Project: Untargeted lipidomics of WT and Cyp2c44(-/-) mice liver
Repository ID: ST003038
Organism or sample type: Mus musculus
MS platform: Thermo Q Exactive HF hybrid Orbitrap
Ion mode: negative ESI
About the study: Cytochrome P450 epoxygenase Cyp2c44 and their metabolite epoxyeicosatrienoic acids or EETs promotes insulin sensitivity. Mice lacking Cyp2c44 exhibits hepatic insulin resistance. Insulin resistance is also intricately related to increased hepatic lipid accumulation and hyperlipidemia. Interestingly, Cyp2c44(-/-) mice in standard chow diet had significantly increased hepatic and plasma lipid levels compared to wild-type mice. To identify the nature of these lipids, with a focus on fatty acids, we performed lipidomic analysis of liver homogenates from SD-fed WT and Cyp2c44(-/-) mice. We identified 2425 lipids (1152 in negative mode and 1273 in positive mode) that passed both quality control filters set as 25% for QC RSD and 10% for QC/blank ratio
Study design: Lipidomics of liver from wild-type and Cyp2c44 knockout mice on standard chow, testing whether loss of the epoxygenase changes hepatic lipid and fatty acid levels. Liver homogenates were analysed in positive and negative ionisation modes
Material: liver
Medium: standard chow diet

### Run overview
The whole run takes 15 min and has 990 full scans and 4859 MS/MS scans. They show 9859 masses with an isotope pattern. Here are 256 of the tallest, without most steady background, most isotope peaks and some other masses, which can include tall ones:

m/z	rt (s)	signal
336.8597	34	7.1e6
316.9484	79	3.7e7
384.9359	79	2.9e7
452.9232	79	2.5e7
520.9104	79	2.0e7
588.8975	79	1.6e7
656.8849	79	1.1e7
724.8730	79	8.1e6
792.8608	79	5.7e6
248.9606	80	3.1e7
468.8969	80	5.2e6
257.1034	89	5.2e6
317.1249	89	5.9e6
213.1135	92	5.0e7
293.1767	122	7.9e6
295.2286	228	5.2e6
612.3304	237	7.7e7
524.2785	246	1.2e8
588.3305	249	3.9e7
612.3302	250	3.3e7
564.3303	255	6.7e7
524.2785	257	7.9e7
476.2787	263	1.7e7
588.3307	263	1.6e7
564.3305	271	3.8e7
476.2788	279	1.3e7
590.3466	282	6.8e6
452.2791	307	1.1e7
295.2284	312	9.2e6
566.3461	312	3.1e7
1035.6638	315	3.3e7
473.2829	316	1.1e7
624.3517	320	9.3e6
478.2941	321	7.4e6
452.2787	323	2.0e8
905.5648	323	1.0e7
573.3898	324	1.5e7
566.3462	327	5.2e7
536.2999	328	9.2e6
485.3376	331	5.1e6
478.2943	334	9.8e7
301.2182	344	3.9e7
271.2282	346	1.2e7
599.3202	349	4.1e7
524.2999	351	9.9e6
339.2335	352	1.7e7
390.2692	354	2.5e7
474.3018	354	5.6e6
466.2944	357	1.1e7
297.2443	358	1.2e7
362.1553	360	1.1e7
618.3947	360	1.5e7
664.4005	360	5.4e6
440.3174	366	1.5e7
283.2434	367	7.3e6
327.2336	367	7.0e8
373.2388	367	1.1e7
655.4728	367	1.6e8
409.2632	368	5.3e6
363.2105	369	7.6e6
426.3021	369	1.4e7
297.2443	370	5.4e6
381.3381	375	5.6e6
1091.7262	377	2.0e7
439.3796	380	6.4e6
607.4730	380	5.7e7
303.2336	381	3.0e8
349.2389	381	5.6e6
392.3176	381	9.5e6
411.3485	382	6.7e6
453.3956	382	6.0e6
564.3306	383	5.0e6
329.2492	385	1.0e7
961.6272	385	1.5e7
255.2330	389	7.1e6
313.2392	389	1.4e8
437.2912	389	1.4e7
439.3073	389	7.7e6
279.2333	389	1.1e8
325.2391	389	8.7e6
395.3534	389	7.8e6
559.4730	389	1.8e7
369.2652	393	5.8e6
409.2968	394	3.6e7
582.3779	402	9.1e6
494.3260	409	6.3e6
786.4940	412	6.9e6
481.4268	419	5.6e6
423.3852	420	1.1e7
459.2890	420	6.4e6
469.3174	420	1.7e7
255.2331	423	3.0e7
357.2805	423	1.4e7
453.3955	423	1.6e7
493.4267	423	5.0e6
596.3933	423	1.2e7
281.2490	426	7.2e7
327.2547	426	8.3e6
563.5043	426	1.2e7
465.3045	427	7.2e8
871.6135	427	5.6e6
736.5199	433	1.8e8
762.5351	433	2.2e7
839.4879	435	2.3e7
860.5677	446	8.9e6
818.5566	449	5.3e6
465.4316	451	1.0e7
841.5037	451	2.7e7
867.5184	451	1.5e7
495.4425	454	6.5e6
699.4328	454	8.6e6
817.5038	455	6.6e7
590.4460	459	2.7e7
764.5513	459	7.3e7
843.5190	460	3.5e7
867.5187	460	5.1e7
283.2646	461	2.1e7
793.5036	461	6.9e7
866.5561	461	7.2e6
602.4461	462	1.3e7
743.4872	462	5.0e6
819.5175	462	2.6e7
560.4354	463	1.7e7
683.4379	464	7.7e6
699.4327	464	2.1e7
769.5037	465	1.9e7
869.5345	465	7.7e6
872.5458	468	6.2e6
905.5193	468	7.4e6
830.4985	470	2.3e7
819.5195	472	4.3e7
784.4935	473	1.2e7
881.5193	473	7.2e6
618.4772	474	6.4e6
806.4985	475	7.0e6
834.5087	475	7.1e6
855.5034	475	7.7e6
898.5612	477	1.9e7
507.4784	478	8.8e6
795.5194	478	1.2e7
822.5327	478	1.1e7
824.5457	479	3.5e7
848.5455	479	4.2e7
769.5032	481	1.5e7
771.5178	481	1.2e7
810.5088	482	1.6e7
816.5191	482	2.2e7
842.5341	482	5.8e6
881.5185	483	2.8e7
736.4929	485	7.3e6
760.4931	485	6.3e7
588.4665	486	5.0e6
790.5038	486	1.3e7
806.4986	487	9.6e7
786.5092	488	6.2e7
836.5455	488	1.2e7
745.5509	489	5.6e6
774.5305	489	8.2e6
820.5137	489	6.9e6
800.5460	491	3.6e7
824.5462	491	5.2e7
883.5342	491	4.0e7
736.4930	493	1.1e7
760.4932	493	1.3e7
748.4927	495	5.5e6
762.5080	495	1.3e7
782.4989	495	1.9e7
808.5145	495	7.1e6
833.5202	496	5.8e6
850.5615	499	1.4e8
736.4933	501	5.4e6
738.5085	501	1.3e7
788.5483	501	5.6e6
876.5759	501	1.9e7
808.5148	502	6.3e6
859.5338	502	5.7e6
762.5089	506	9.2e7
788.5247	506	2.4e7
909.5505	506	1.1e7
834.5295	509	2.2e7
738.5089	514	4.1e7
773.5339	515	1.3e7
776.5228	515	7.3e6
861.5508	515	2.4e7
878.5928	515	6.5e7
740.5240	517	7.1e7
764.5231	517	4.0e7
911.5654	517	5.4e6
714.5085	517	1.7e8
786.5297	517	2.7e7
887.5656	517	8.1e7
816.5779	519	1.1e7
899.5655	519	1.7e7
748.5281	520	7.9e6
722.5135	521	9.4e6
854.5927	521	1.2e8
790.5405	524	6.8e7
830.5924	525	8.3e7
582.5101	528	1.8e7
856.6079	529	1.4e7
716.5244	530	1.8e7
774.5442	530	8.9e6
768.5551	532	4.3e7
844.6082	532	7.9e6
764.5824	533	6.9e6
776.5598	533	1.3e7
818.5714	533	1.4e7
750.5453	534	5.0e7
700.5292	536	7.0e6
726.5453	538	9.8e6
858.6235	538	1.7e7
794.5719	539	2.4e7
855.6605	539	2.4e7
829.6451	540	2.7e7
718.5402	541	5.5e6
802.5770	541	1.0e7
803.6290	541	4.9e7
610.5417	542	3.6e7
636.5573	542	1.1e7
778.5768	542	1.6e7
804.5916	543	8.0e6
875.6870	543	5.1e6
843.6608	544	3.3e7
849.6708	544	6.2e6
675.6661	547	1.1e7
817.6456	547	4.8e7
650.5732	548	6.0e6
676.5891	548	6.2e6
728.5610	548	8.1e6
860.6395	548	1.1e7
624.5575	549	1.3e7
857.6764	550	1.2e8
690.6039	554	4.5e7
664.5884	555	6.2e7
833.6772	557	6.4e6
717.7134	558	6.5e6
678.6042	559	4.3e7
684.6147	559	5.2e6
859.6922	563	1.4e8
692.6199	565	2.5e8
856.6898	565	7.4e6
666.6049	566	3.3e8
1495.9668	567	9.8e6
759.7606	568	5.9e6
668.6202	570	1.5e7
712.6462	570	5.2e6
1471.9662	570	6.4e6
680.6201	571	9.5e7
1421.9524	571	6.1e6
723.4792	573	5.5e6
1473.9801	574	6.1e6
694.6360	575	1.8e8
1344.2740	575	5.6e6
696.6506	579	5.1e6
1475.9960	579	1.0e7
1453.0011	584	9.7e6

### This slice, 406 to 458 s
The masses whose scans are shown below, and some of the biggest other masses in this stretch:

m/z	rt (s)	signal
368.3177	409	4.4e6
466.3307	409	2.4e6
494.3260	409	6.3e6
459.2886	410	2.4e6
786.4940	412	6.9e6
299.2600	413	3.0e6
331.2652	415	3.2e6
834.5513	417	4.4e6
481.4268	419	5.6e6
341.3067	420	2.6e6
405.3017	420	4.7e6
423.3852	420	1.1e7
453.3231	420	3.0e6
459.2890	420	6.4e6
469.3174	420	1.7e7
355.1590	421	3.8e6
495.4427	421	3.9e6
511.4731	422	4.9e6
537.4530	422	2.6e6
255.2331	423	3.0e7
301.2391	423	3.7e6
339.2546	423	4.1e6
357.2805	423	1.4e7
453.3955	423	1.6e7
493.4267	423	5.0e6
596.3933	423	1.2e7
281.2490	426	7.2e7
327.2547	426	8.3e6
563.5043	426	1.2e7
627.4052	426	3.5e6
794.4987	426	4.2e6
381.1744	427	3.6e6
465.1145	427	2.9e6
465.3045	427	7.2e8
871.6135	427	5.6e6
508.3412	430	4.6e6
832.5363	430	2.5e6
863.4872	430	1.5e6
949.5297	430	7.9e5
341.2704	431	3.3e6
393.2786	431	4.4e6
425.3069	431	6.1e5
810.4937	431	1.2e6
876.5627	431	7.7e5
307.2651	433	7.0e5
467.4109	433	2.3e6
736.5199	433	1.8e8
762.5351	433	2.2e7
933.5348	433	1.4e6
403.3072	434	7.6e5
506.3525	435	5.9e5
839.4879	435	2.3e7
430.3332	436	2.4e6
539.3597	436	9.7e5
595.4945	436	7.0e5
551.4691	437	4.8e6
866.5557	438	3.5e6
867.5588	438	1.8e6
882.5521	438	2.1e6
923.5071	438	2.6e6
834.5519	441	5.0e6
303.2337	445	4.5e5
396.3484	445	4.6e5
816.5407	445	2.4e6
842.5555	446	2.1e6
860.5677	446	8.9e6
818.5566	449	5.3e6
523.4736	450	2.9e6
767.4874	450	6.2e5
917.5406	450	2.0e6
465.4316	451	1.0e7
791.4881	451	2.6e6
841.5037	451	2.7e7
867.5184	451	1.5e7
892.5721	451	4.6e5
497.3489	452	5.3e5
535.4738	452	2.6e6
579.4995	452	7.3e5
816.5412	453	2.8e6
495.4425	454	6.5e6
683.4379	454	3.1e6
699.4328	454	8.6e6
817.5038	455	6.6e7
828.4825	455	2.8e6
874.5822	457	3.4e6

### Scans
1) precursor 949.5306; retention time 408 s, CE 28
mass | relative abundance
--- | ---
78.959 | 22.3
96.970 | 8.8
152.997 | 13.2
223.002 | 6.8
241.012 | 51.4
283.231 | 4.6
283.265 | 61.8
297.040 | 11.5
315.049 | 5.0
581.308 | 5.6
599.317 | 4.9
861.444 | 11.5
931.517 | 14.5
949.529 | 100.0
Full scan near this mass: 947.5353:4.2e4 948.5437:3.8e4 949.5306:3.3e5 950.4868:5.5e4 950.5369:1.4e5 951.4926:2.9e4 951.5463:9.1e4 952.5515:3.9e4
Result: [M-H]- of C47H83O17P; a weak lead is CCC=CCC(O)C=CC1OC(O)CC(O)C1CC=CCCCC(=O)OC(COC(=O)CCCCCCCCCCCCCCCCC)COP(=O)(O)OC1C(O)C(O)C(O)C(O)C1O or something close to it.
Peak formulas, by exact mass:
  78.959 = O3P-
  96.970 = H2O4P-
  152.997 = C3H6O5P-
  223.002 = C6H8O7P-
  241.012 = C6H10O8P-
  283.265 = C18H35O2-
  297.040 = C16H9O6-
  315.049 = C9H16O10P-
  581.308 = C27H50O11P-
  861.444 = C42H70O16P- loss of C5H12O
  931.517 = C47H80O16P- loss of H2O
  949.529 = C47H82O17P- precursor

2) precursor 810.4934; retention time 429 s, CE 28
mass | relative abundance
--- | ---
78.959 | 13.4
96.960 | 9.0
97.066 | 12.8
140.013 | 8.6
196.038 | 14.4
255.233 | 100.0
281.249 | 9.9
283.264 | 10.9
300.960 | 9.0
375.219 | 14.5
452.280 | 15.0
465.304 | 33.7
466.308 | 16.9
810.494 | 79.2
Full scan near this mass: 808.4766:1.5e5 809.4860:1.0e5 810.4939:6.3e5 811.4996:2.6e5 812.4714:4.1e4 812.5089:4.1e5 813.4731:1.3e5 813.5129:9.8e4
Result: Ion formula probably C43H73NO11P-.
Peak formulas, by exact mass:
  78.959 = O3P-
  97.066 = C6H9O-
  140.013 = C2H7NO4P-
  196.038 = C5H11NO5P-
  255.233 = C16H31O2-
  281.249 = C18H33O2-
  283.264 = C18H35O2-
  375.219 = C22H31O5-
  466.308 = C26H45NO4P-
  810.494 = C43H73NO11P- precursor

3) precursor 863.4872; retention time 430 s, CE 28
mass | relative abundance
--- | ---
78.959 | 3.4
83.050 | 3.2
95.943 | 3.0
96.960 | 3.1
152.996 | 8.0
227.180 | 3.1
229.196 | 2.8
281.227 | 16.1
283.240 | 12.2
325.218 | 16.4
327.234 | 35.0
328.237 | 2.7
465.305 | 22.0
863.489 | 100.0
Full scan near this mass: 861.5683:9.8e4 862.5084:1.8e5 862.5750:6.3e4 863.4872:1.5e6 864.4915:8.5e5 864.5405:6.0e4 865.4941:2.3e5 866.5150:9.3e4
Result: Ion formula probably C43H77O13P2-. Another ion of the same compound would help confirm this.
Peak formulas, by exact mass:
  78.959 = O3P-
  83.050 = C5H7O-
  152.996 = C3H6O5P-
  227.180 = C17H23-
  229.196 = C17H25-
  281.227 = C21H29-
  325.218 = C22H29O2-
  327.234 = C22H31O2-
  863.489 = C43H77O13P2- precursor

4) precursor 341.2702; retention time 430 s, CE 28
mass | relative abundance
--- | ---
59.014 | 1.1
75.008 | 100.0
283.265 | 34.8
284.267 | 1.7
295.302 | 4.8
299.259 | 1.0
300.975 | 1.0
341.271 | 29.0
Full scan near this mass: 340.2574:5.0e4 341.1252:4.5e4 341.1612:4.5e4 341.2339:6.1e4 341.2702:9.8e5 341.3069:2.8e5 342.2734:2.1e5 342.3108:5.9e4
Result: C20H37O4-; most likely C20H38O4 as [M-H]-. No structure assigned.
Peak formulas, by exact mass:
  75.008 = C2H3O3-
  283.265 = C18H35O2- loss of C2H2O2
  341.271 = C20H37O4- precursor
Possible structures for C20H38O4 [M-H]- (probability):
  FAHFA 18:0/2:0, CCCCCCCCCCCCCCCCCC(=O)OCC(=O)O: 9%
  (2-hydroxyacetyl) octadecanoate, CCCCCCCCCCCCCCCCCC(=O)OC(=O)CO: 4%
  other: 87%

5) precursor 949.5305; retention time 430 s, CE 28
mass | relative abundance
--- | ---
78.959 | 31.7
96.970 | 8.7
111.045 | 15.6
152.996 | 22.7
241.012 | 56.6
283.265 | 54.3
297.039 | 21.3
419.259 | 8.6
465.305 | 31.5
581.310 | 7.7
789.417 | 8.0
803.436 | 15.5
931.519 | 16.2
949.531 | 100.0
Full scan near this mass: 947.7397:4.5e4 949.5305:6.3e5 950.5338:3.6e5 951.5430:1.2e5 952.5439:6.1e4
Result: [M-H]- of C47H83O17P; a weak lead is CCC=CCC(O)C=CC1OC(O)CC(O)C1CC=CCCCC(=O)OC(COC(=O)CCCCCCCCCCCCCCCCC)COP(=O)(O)OC1C(O)C(O)C(O)C(O)C1O or something close to it.
Peak formulas, by exact mass:
  78.959 = O3P-
  96.970 = H2O4P-
  111.045 = C6H7O2-
  152.996 = C3H6O5P-
  241.012 = C6H10O8P-
  283.265 = C18H35O2-
  297.039 = C9H14O9P-
  581.310 = C27H50O11P-
  803.436 = C40H68O14P-
  931.519 = C47H80O16P- loss of H2O
  949.531 = C47H82O17P- precursor

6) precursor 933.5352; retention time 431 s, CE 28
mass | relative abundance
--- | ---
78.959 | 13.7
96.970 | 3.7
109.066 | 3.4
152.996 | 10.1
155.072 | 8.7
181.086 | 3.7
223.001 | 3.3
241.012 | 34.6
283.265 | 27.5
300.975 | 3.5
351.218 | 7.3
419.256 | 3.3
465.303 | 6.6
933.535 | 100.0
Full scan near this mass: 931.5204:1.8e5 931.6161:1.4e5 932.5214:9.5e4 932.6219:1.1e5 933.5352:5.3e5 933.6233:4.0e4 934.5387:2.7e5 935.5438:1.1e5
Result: Likely the lipid PI 38:4;O3 (C47H83O16P, [M-H]-).
Peak formulas, by exact mass:
  78.959 = O3P-
  96.970 = H2O4P-
  109.066 = C7H9O-
  152.996 = C3H6O5P-
  155.072 = C8H11O3-
  181.086 = C10H13O3-
  223.001 = C6H8O7P-
  241.012 = C6H10O8P-
  283.265 = C18H35O2-
  300.975 = C10H6O9P-
  351.218 = C20H31O5-
  419.256 = C21H40O6P-
  465.303 = C30H41O4-
  933.535 = C47H82O16P- precursor

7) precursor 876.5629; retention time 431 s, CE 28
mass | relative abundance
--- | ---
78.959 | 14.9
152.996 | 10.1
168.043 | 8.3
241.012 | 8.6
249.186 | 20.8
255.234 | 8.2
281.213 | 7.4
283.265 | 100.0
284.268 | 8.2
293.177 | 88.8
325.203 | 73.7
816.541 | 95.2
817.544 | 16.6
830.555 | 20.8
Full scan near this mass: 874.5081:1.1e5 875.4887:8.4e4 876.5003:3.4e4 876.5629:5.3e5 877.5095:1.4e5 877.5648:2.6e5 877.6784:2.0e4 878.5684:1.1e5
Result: Ion formula probably C45H83NO13P-.
Peak formulas, by exact mass:
  78.959 = O3P-
  152.996 = C3H6O5P-
  168.043 = C4H11NO4P-
  241.012 = C6H10O8P-
  249.186 = C16H25O2-
  255.234 = C16H31O2-
  281.213 = C17H29O3-
  283.265 = C18H35O2-
  293.177 = C17H25O4-
  325.203 = C18H29O5-
  816.541 = C43H79NO11P- loss of C2H4O2
  830.555 = C44H81NO11P- loss of CH2O2

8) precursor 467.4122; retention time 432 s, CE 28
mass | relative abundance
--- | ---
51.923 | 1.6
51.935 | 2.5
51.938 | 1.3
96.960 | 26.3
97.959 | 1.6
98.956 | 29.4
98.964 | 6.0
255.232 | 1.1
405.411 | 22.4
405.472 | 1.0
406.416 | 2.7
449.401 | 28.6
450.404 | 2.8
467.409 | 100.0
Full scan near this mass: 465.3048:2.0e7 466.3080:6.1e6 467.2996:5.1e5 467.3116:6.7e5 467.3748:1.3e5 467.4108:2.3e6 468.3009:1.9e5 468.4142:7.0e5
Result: C29H55O4-; most likely C29H56O4 as [M-H]-. No structure assigned.

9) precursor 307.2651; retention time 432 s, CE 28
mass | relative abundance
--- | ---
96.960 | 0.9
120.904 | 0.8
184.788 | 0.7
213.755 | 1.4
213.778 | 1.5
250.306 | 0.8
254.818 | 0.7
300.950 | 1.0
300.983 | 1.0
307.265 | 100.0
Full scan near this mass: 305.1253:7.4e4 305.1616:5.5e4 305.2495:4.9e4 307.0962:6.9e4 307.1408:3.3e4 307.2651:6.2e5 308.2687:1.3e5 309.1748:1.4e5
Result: Ion formula probably C20H35O2-.

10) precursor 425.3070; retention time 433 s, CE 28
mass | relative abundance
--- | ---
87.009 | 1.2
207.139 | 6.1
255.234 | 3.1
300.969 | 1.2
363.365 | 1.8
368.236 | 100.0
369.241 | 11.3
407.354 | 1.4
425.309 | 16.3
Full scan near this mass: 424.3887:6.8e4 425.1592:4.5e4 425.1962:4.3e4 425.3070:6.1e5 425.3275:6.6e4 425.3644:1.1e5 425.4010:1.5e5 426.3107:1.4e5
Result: C28H41O3-; most likely C28H42O3 as [M-H]-. No structure assigned.
Peak formulas, by exact mass:
  207.139 = C13H19O2-
  368.236 = C24H32O3-•
  425.309 = C28H41O3- precursor
Possible structures for C28H42O3 [M-H]- (probability):
  CC(C)(C)c1cc(O)cc(C(C)(C)C)c1Oc1c(C(C)(C)C)cc(O)cc1C(C)(C)C: 11%
  CC(C)(C)c1cc(Oc2cc(C(C)(C)C)c(O)c(C(C)(C)C)c2)cc(C(C)(C)C)c1O: 8%
  CC(C)(C)c1cc(Oc2cc(C(C)(C)C)c(O)cc2C(C)(C)C)c(C(C)(C)C)cc1O: 4%
  3,5-dibutyl-4-(2,6-dibutyl-4-hydroxyphenoxy)phenol, CCCCc1cc(O)cc(CCCC)c1Oc1c(CCCC)cc(O)cc1CCCC: 4%
  other: 73%

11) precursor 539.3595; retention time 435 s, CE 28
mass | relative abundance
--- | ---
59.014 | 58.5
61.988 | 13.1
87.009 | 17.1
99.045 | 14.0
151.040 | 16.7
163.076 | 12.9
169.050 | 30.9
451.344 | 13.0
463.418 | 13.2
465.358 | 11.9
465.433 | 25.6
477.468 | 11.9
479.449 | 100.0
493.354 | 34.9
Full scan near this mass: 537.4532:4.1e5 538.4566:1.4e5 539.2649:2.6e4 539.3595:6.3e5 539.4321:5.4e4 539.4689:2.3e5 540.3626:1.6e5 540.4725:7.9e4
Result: Precursor loses CH2O2 to 493.354, C2H2O3 to 465.358. Low-mass fragments fit 99.045 C5H7O2-, 87.009 C3H3O3-, 59.014 C2H3O2-.

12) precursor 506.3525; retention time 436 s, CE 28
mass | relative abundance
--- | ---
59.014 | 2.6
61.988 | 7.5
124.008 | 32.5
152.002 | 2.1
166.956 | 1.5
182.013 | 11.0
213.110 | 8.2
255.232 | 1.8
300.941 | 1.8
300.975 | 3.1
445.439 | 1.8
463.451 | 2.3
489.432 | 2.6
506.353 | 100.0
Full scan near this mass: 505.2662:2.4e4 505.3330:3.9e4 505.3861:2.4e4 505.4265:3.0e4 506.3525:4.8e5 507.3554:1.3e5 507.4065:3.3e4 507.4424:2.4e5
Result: Ion formula probably C26H52NO6S-. Another ion of the same compound would help confirm this.
Peak formulas, by exact mass:
  59.014 = C2H3O2-
  124.008 = C2H6NO3S-
  152.002 = C3H6NO4S-
  182.013 = C4H8NO5S-
  506.353 = C26H52NO6S- precursor

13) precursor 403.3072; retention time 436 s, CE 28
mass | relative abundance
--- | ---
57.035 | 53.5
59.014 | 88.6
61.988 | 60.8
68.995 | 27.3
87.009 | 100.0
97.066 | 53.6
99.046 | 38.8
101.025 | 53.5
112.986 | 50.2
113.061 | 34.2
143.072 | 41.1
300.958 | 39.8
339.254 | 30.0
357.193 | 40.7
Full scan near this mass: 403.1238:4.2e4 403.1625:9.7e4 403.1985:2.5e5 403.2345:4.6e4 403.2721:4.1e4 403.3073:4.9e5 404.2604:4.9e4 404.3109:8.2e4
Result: Ion formula probably C22H43O6-. The spectrum may be mixed.
Peak formulas, by exact mass:
  57.035 = C3H5O-
  59.014 = C2H3O2-
  87.009 = C3H3O3-
  97.066 = C6H9O-
  99.046 = C5H7O2-
  101.025 = C4H5O3-
  113.061 = C6H9O2-
  143.072 = C7H11O3-
  339.254 = C20H35O4-

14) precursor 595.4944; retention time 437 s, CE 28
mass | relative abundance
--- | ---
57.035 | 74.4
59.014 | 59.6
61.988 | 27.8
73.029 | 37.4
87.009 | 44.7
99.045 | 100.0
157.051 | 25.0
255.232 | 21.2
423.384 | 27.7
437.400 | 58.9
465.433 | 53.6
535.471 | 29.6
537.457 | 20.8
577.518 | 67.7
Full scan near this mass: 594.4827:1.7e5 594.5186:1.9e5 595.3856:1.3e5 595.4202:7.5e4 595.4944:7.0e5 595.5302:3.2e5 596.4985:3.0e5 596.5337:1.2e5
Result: Ion formula probably C36H67O6-.
Peak formulas, by exact mass:
  57.035 = C3H5O-
  59.014 = C2H3O2-
  73.029 = C3H5O2-
  87.009 = C3H3O3-
  99.045 = C5H7O2-
  157.051 = C7H9O4-
  423.384 = C27H51O3-
  437.400 = C28H53O3-
  465.433 = C30H57O3-

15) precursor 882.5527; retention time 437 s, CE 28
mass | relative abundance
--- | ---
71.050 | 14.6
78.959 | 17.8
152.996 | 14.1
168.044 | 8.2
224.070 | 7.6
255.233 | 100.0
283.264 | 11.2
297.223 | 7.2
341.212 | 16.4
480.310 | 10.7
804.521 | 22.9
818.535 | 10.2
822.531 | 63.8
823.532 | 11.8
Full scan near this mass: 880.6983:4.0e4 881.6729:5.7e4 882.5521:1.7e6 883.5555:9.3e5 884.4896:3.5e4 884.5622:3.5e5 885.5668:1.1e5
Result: C47H81NO12P-; most likely C46H80NO10P as [M+HCOO]-. No structure assigned.
Peak formulas, by exact mass:
  71.050 = C4H7O-
  78.959 = O3P-
  152.996 = C3H6O5P-
  168.044 = C4H11NO4P-
  224.070 = C7H15NO5P-
  255.233 = C16H31O2-
  283.264 = C18H35O2-
  297.223 = C21H29O-
  341.212 = C22H29O3-
  480.310 = C23H47NO7P-
  804.521 = C45H75NO9P- loss of C2H6O3
  818.535 = C46H77NO9P- loss of CH2O2 + H2O
  822.531 = C45H77NO10P- loss of C2H4O2

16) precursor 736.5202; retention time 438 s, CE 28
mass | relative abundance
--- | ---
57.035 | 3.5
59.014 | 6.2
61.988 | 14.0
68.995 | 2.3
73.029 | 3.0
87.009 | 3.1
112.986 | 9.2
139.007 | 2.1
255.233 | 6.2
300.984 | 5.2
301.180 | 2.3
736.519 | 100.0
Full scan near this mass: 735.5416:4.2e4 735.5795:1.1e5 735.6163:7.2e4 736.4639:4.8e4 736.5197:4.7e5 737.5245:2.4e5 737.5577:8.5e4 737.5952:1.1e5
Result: Low-mass fragments fit 87.009 C3H3O3-, 59.014 C2H3O2-, 57.035 C3H5O-.

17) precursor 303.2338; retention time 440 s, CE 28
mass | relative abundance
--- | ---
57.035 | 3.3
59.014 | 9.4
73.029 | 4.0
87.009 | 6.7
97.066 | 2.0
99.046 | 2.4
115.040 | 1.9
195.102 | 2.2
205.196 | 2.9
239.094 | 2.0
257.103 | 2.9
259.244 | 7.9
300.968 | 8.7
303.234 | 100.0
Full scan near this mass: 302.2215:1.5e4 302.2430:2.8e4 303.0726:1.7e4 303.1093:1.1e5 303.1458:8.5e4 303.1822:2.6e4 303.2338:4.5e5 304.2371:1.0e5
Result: Tentatively the lipid FA 20:4 (C20H32O2, [M-H]-). This scan alone may not settle the call.
Peak formulas, by exact mass:
  57.035 = C3H5O-
  59.014 = C2H3O2-
  73.029 = C3H5O2-
  97.066 = C6H9O-
  99.046 = C5H7O2-
  205.196 = C15H25- loss of C5H6O2
  259.244 = C19H31- loss of CO2
  303.234 = C20H31O2- precursor

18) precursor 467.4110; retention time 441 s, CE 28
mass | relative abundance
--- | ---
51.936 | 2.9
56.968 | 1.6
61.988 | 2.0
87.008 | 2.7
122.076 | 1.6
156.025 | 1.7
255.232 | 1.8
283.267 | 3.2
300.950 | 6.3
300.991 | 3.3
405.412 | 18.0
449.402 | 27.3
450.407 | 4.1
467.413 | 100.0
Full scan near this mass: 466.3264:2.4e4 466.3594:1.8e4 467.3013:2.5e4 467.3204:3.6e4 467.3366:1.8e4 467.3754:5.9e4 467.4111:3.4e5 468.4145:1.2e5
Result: C29H55O4-; most likely C29H56O4 as [M-H]-. No structure assigned. Class: Fatty Acyls.
Peak formulas, by exact mass:
  87.008 = C3H3O3-
  255.232 = C16H31O2-
  405.412 = C28H53O- loss of CH2O3
  449.402 = C29H53O3- loss of H2O
  467.413 = C29H55O4- precursor
Possible structures for C29H56O4 [M-H]- (probability):
  nonacosanedioic acid, O=C(O)CCCCCCCCCCCCCCCCCCCCCCCCCCCC(=O)O: 16%
  2,2-bis(8-methylnonyl)nonanedioic acid, CC(C)CCCCCCCC(CCCCCCCC(C)C)(CCCCCCC(=O)O)C(=O)O: 4%
  other: 80%

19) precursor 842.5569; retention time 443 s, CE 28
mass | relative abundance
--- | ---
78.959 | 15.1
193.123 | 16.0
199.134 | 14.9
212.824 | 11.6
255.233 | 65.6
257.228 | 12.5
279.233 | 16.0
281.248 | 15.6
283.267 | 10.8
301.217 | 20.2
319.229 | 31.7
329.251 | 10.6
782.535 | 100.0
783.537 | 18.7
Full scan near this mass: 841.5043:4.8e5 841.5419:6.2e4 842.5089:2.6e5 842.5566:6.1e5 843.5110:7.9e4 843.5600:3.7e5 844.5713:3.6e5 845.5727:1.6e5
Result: The ion is C45H81NO11P-.
Peak formulas, by exact mass:
  78.959 = O3P-
  193.123 = C12H17O2-
  199.134 = C11H19O3-
  255.233 = C16H31O2-
  257.228 = C19H29-
  279.233 = C18H31O2-
  281.248 = C18H33O2-
  301.217 = C20H29O2-
  319.229 = C20H31O3-
  782.535 = C43H77NO9P- loss of C2H4O2

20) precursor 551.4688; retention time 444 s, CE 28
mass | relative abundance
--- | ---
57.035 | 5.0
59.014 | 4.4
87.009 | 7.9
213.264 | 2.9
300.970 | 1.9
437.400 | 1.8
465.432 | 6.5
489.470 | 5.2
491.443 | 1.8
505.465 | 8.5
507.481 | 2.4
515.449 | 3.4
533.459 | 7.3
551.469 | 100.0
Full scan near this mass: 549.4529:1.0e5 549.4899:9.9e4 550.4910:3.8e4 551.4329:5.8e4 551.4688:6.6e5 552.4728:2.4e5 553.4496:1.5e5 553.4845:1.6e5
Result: The ion is C34H63O5-.
Peak formulas, by exact mass:
  57.035 = C3H5O-
  59.014 = C2H3O2-
  87.009 = C3H3O3-
  437.400 = C28H53O3-
  465.432 = C30H57O3- loss of C4H6O2
  489.470 = C33H61O2- loss of CH2O3
  505.465 = C33H61O3- loss of CH2O2
  507.481 = C33H63O3- loss of CO2
  515.449 = C34H59O3- loss of 2 H2O
  533.459 = C34H61O4- loss of H2O
  551.469 = C34H63O5- precursor

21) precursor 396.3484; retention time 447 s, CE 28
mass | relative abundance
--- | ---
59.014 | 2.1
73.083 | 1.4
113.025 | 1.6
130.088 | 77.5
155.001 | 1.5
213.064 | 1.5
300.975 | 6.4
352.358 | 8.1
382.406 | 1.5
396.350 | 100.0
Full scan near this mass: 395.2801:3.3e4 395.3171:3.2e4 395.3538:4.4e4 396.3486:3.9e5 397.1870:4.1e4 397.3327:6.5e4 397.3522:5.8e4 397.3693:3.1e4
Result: [M-H]- of C24H47NO3; a weak lead is 4-methyl-2-(octadecanoylamino)pentanoic acid, CCCCCCCCCCCCCCCCCC(=O)NC(CC(C)C)C(=O)O or something close to it.
Peak formulas, by exact mass:
  130.088 = C6H12NO2-
  352.358 = C23H46NO- loss of CO2
  396.350 = C24H46NO3- precursor

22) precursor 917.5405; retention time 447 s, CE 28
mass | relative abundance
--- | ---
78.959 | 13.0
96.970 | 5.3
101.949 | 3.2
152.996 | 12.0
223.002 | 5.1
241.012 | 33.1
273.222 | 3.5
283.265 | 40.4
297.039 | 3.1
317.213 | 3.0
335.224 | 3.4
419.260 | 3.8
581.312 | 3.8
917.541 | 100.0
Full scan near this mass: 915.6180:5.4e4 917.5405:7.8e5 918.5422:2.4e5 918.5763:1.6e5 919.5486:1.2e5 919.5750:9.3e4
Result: C47H82O15P-; most likely C47H83O15P as [M-H]-. No structure assigned.
Peak formulas, by exact mass:
  78.959 = O3P-
  96.970 = H2O4P-
  152.996 = C3H6O5P-
  223.002 = C6H8O7P-
  241.012 = C6H10O8P-
  273.222 = C19H29O-
  283.265 = C18H35O2-
  297.039 = C9H14O9P-
  317.213 = C20H29O3-
  335.224 = C20H31O4-
  419.260 = C28H35O3-
  581.312 = C27H50O11P-
  917.541 = C47H82O15P- precursor

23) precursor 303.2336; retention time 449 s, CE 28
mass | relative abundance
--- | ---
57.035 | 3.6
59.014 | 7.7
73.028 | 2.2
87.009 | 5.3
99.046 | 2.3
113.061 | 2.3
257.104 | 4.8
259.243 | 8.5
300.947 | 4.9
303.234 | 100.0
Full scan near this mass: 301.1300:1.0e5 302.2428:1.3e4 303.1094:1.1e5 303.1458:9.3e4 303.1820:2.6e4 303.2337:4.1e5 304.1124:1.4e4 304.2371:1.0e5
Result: The ion is C20H31O2-. Possibly formed in the source.
Peak formulas, by exact mass:
  57.035 = C3H5O-
  59.014 = C2H3O2-
  99.046 = C5H7O2-
  113.061 = C6H9O2-
  259.243 = C19H31- loss of CO2
  303.234 = C20H31O2- precursor

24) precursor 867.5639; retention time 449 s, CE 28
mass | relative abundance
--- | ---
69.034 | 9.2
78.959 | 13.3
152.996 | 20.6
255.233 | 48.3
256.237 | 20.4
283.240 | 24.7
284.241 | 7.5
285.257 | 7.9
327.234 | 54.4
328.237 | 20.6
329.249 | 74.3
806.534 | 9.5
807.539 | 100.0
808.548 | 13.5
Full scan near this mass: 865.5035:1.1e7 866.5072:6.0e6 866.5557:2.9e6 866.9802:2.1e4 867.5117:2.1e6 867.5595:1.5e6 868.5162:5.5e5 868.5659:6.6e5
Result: Ion formula probably C47H81NO11P-. What was isolated is the M+1 isotope of that ion. The spectrum may be mixed.

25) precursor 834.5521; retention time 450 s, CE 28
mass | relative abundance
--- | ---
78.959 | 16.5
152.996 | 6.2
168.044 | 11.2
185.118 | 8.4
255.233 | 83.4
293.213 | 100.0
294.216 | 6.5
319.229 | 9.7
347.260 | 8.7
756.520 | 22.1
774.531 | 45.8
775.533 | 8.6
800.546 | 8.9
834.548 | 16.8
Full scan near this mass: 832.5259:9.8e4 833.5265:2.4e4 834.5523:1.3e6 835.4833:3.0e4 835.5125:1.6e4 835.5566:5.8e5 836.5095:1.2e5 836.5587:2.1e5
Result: [M+HCOO]- of PC 34:2;O2, C42H80NO10P.
Peak formulas, by exact mass:
  78.959 = O3P-
  152.996 = C3H6O5P-
  168.044 = C4H11NO4P-
  185.118 = C10H17O3-
  255.233 = C16H31O2-
  293.213 = C18H29O3-
  319.229 = C20H31O3-
  347.260 = C22H35O3-
  756.520 = C41H75NO9P- loss of C2H6O3
  774.531 = C41H77NO10P- loss of C2H4O2
  834.548 = C43H81NO12P- precursor

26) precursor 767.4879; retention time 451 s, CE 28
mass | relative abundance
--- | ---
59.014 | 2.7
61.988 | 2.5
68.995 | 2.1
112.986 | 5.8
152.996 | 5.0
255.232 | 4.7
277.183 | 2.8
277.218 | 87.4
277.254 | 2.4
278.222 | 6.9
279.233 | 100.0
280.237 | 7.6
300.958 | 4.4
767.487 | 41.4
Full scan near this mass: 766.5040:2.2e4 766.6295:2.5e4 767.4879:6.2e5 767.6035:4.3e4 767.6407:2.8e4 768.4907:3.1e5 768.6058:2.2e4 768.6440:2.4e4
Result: The fragments point to phosphatidylglycerol (or its isomer BMP): PG 18:2_18:3, C42H73O10P, [M-H]-.
Peak formulas, by exact mass:
  152.996 = C3H6O5P-
  255.232 = C16H31O2-
  277.218 = C18H29O2-
  279.233 = C18H31O2-
  767.487 = C42H72O10P- precursor

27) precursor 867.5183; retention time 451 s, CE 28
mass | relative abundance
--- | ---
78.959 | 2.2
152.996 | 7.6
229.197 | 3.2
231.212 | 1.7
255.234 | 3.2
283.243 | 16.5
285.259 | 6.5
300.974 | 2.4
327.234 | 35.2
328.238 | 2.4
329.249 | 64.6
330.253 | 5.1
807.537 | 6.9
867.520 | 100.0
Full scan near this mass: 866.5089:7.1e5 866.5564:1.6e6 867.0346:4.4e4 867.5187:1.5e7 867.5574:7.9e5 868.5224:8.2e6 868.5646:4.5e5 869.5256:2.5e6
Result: Lipid: PG 22:5_22:6 (C50H77O10P, [M-H]-).
Peak formulas, by exact mass:
  152.996 = C3H6O5P-
  229.197 = C17H25-
  255.234 = C16H31O2-
  283.243 = C21H31-
  285.259 = C21H33-
  327.234 = C22H31O2-
  329.249 = C22H33O2-
  867.520 = C50H76O10P- precursor

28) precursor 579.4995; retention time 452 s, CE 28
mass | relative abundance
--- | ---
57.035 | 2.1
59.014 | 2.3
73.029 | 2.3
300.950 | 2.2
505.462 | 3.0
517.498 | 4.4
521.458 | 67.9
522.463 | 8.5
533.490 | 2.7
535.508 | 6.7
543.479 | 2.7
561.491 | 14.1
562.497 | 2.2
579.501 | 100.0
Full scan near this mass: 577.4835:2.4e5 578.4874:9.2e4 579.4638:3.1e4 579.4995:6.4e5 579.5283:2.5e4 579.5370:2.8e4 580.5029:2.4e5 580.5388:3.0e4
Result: Ion formula probably C36H67O5-.
Peak formulas, by exact mass:
  505.462 = C33H61O3- loss of C3H6O2
  517.498 = C35H65O2- loss of CH2O3
  521.458 = C33H61O4- loss of C3H6O
  561.491 = C36H65O4- loss of H2O
  579.501 = C36H67O5- precursor

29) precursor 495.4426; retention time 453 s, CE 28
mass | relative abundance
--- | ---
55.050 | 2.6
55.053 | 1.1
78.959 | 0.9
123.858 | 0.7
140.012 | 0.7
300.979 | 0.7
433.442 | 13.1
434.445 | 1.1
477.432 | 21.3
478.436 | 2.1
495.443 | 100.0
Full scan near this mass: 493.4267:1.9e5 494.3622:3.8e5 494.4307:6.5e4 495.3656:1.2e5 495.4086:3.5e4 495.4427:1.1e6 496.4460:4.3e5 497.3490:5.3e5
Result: C31H59O4-; most likely C31H60O4 as [M-H]-. No structure assigned. Class: Fatty Acyls.
Peak formulas, by exact mass:
  433.442 = C30H57O- loss of CH2O3
  477.432 = C31H57O3- loss of H2O
  495.443 = C31H59O4- precursor

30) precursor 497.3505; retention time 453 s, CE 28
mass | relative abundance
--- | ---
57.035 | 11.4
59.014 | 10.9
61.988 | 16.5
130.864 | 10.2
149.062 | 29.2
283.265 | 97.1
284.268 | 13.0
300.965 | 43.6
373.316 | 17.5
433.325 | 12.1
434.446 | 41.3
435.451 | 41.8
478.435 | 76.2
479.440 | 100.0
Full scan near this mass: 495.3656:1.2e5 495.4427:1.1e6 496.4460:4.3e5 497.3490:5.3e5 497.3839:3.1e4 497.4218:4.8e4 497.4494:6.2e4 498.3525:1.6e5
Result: Low-mass fragments fit 59.014 C2H3O2-, 57.035 C3H5O-.

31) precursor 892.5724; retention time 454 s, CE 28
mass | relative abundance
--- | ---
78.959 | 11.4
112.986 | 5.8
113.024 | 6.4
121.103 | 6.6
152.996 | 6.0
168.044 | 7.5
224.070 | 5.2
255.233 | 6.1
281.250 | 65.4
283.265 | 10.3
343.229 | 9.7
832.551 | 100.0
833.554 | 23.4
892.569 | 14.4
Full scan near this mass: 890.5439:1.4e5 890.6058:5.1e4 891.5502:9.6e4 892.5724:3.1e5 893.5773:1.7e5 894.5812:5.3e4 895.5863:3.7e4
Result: [M+HCOO]- of PC 40:7;O, C48H82NO9P.
Peak formulas, by exact mass:
  78.959 = O3P-
  113.024 = C5H5O3-
  121.103 = C9H13-
  152.996 = C3H6O5P-
  168.044 = C4H11NO4P-
  224.070 = C7H15NO5P-
  255.233 = C16H31O2-
  283.265 = C18H35O2-
  343.229 = C22H31O3-
  832.551 = C47H79NO9P- loss of C2H4O2
  892.569 = C49H83NO11P- precursor

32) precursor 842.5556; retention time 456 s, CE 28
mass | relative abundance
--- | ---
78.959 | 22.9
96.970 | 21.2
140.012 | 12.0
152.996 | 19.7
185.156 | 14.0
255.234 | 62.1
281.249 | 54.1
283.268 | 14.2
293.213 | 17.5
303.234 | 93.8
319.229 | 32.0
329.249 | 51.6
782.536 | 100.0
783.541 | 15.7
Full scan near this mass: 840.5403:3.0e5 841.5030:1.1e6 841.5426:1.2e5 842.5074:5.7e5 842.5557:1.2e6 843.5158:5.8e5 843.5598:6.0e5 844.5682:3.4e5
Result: Ion formula probably C45H81NO11P-.
Peak formulas, by exact mass:
  78.959 = O3P-
  96.970 = H2O4P-
  140.012 = C2H7NO4P-
  152.996 = C3H6O5P-
  185.156 = C11H21O2-
  255.234 = C16H31O2-
  281.249 = C18H33O2-
  293.213 = C18H29O3-
  303.234 = C20H31O2-
  319.229 = C20H31O3-
  329.249 = C22H33O2-
  782.536 = C43H77NO9P- loss of C2H4O2

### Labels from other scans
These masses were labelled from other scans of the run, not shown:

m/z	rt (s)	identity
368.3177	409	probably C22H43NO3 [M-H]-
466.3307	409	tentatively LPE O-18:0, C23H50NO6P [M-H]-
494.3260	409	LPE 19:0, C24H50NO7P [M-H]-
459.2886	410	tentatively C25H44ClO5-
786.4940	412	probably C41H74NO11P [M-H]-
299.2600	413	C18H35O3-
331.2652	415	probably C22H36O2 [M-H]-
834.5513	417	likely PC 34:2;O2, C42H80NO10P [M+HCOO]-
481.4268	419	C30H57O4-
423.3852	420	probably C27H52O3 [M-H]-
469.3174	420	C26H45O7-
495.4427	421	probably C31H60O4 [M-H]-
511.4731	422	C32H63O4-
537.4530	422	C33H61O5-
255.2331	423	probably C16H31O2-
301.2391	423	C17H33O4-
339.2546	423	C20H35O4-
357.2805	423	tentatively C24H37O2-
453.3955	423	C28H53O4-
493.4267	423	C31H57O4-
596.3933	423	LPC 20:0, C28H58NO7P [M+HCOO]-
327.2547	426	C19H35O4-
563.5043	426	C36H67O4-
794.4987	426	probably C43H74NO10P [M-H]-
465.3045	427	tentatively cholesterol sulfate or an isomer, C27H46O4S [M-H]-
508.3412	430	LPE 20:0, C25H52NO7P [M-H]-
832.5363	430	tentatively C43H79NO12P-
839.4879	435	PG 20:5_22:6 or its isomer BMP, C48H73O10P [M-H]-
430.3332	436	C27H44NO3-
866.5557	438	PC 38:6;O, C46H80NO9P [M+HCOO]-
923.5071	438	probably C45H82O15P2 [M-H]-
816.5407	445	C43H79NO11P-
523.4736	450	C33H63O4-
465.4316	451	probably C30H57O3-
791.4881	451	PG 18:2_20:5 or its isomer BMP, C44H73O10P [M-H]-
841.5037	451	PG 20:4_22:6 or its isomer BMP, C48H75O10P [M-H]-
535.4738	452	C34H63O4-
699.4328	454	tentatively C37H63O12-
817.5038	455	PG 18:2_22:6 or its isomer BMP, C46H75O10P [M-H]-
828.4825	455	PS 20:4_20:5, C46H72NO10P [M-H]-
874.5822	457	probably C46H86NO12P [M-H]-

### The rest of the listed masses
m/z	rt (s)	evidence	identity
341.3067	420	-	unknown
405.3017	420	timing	probably [M-H-H2O]- of the molecule that gives 469.3174 (C25H44O5)
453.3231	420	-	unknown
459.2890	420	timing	probably [M+Cl]- of the molecule that gives 469.3174 (C25H44O5)
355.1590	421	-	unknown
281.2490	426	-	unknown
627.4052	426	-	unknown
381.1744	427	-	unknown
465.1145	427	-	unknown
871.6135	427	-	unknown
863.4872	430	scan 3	tentatively C43H77O13P2-
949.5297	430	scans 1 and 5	tentatively CCC=CCC(O)C=CC1OC(O)CC(O)C1CC=CCCCC(=O)OC(COC(=O)CCCCCCCCCCCCCCCCC)COP(=O)(O)OC1C(O)C(O)C(O)C(O)C1O or an isomer, C47H83O17P [M-H]-
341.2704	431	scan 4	probably C20H38O4 [M-H]-
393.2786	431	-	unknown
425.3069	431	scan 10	probably C28H42O3 [M-H]-
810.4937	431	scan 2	tentatively C43H73NO11P-
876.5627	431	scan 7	tentatively C45H83NO13P-
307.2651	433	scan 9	tentatively C20H35O2-
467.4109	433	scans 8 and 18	probably C29H56O4 [M-H]-
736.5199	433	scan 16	unknown
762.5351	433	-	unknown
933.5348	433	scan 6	likely PI 38:4;O3, C47H83O16P [M-H]-
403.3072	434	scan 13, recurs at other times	tentatively C22H43O6- (the spectrum may be mixed) (perhaps background, or a peak's tail)
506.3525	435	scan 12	tentatively C26H52NO6S-
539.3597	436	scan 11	unknown
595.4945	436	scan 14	tentatively C36H67O6-
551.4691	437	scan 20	C34H63O5-
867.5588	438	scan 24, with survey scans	probably an isotope peak of 866.5557
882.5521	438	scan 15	probably C46H80NO10P [M+HCOO]-
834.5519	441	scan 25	PC 34:2;O2, C42H80NO10P [M+HCOO]-
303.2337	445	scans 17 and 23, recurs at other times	tentatively FA 20:4, C20H32O2 [M-H]- (perhaps background, or a peak's tail)
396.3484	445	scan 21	tentatively 4-methyl-2-(octadecanoylamino)pentanoic acid or an isomer, C24H47NO3 [M-H]-
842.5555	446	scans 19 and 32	C45H81NO11P-
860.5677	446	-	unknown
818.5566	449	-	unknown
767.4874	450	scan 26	PG 18:2_18:3 or its isomer BMP, C42H73O10P [M-H]-
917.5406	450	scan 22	probably C47H83O15P [M-H]-
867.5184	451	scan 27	PG 22:5_22:6 or its isomer BMP, C50H77O10P [M-H]-
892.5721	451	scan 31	PC 40:7;O, C48H82NO9P [M+HCOO]-
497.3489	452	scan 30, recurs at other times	unknown (perhaps background, or a peak's tail)
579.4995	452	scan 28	tentatively C36H67O5-
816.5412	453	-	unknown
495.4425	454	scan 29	probably C31H60O4 [M-H]-
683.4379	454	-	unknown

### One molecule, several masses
- At 420 s, 3 masses probably come from one molecule, C25H44O5: 469.3174 [M+HCOO]-, 459.2890 [M+Cl]- and 405.3017 [M-H-H2O]-.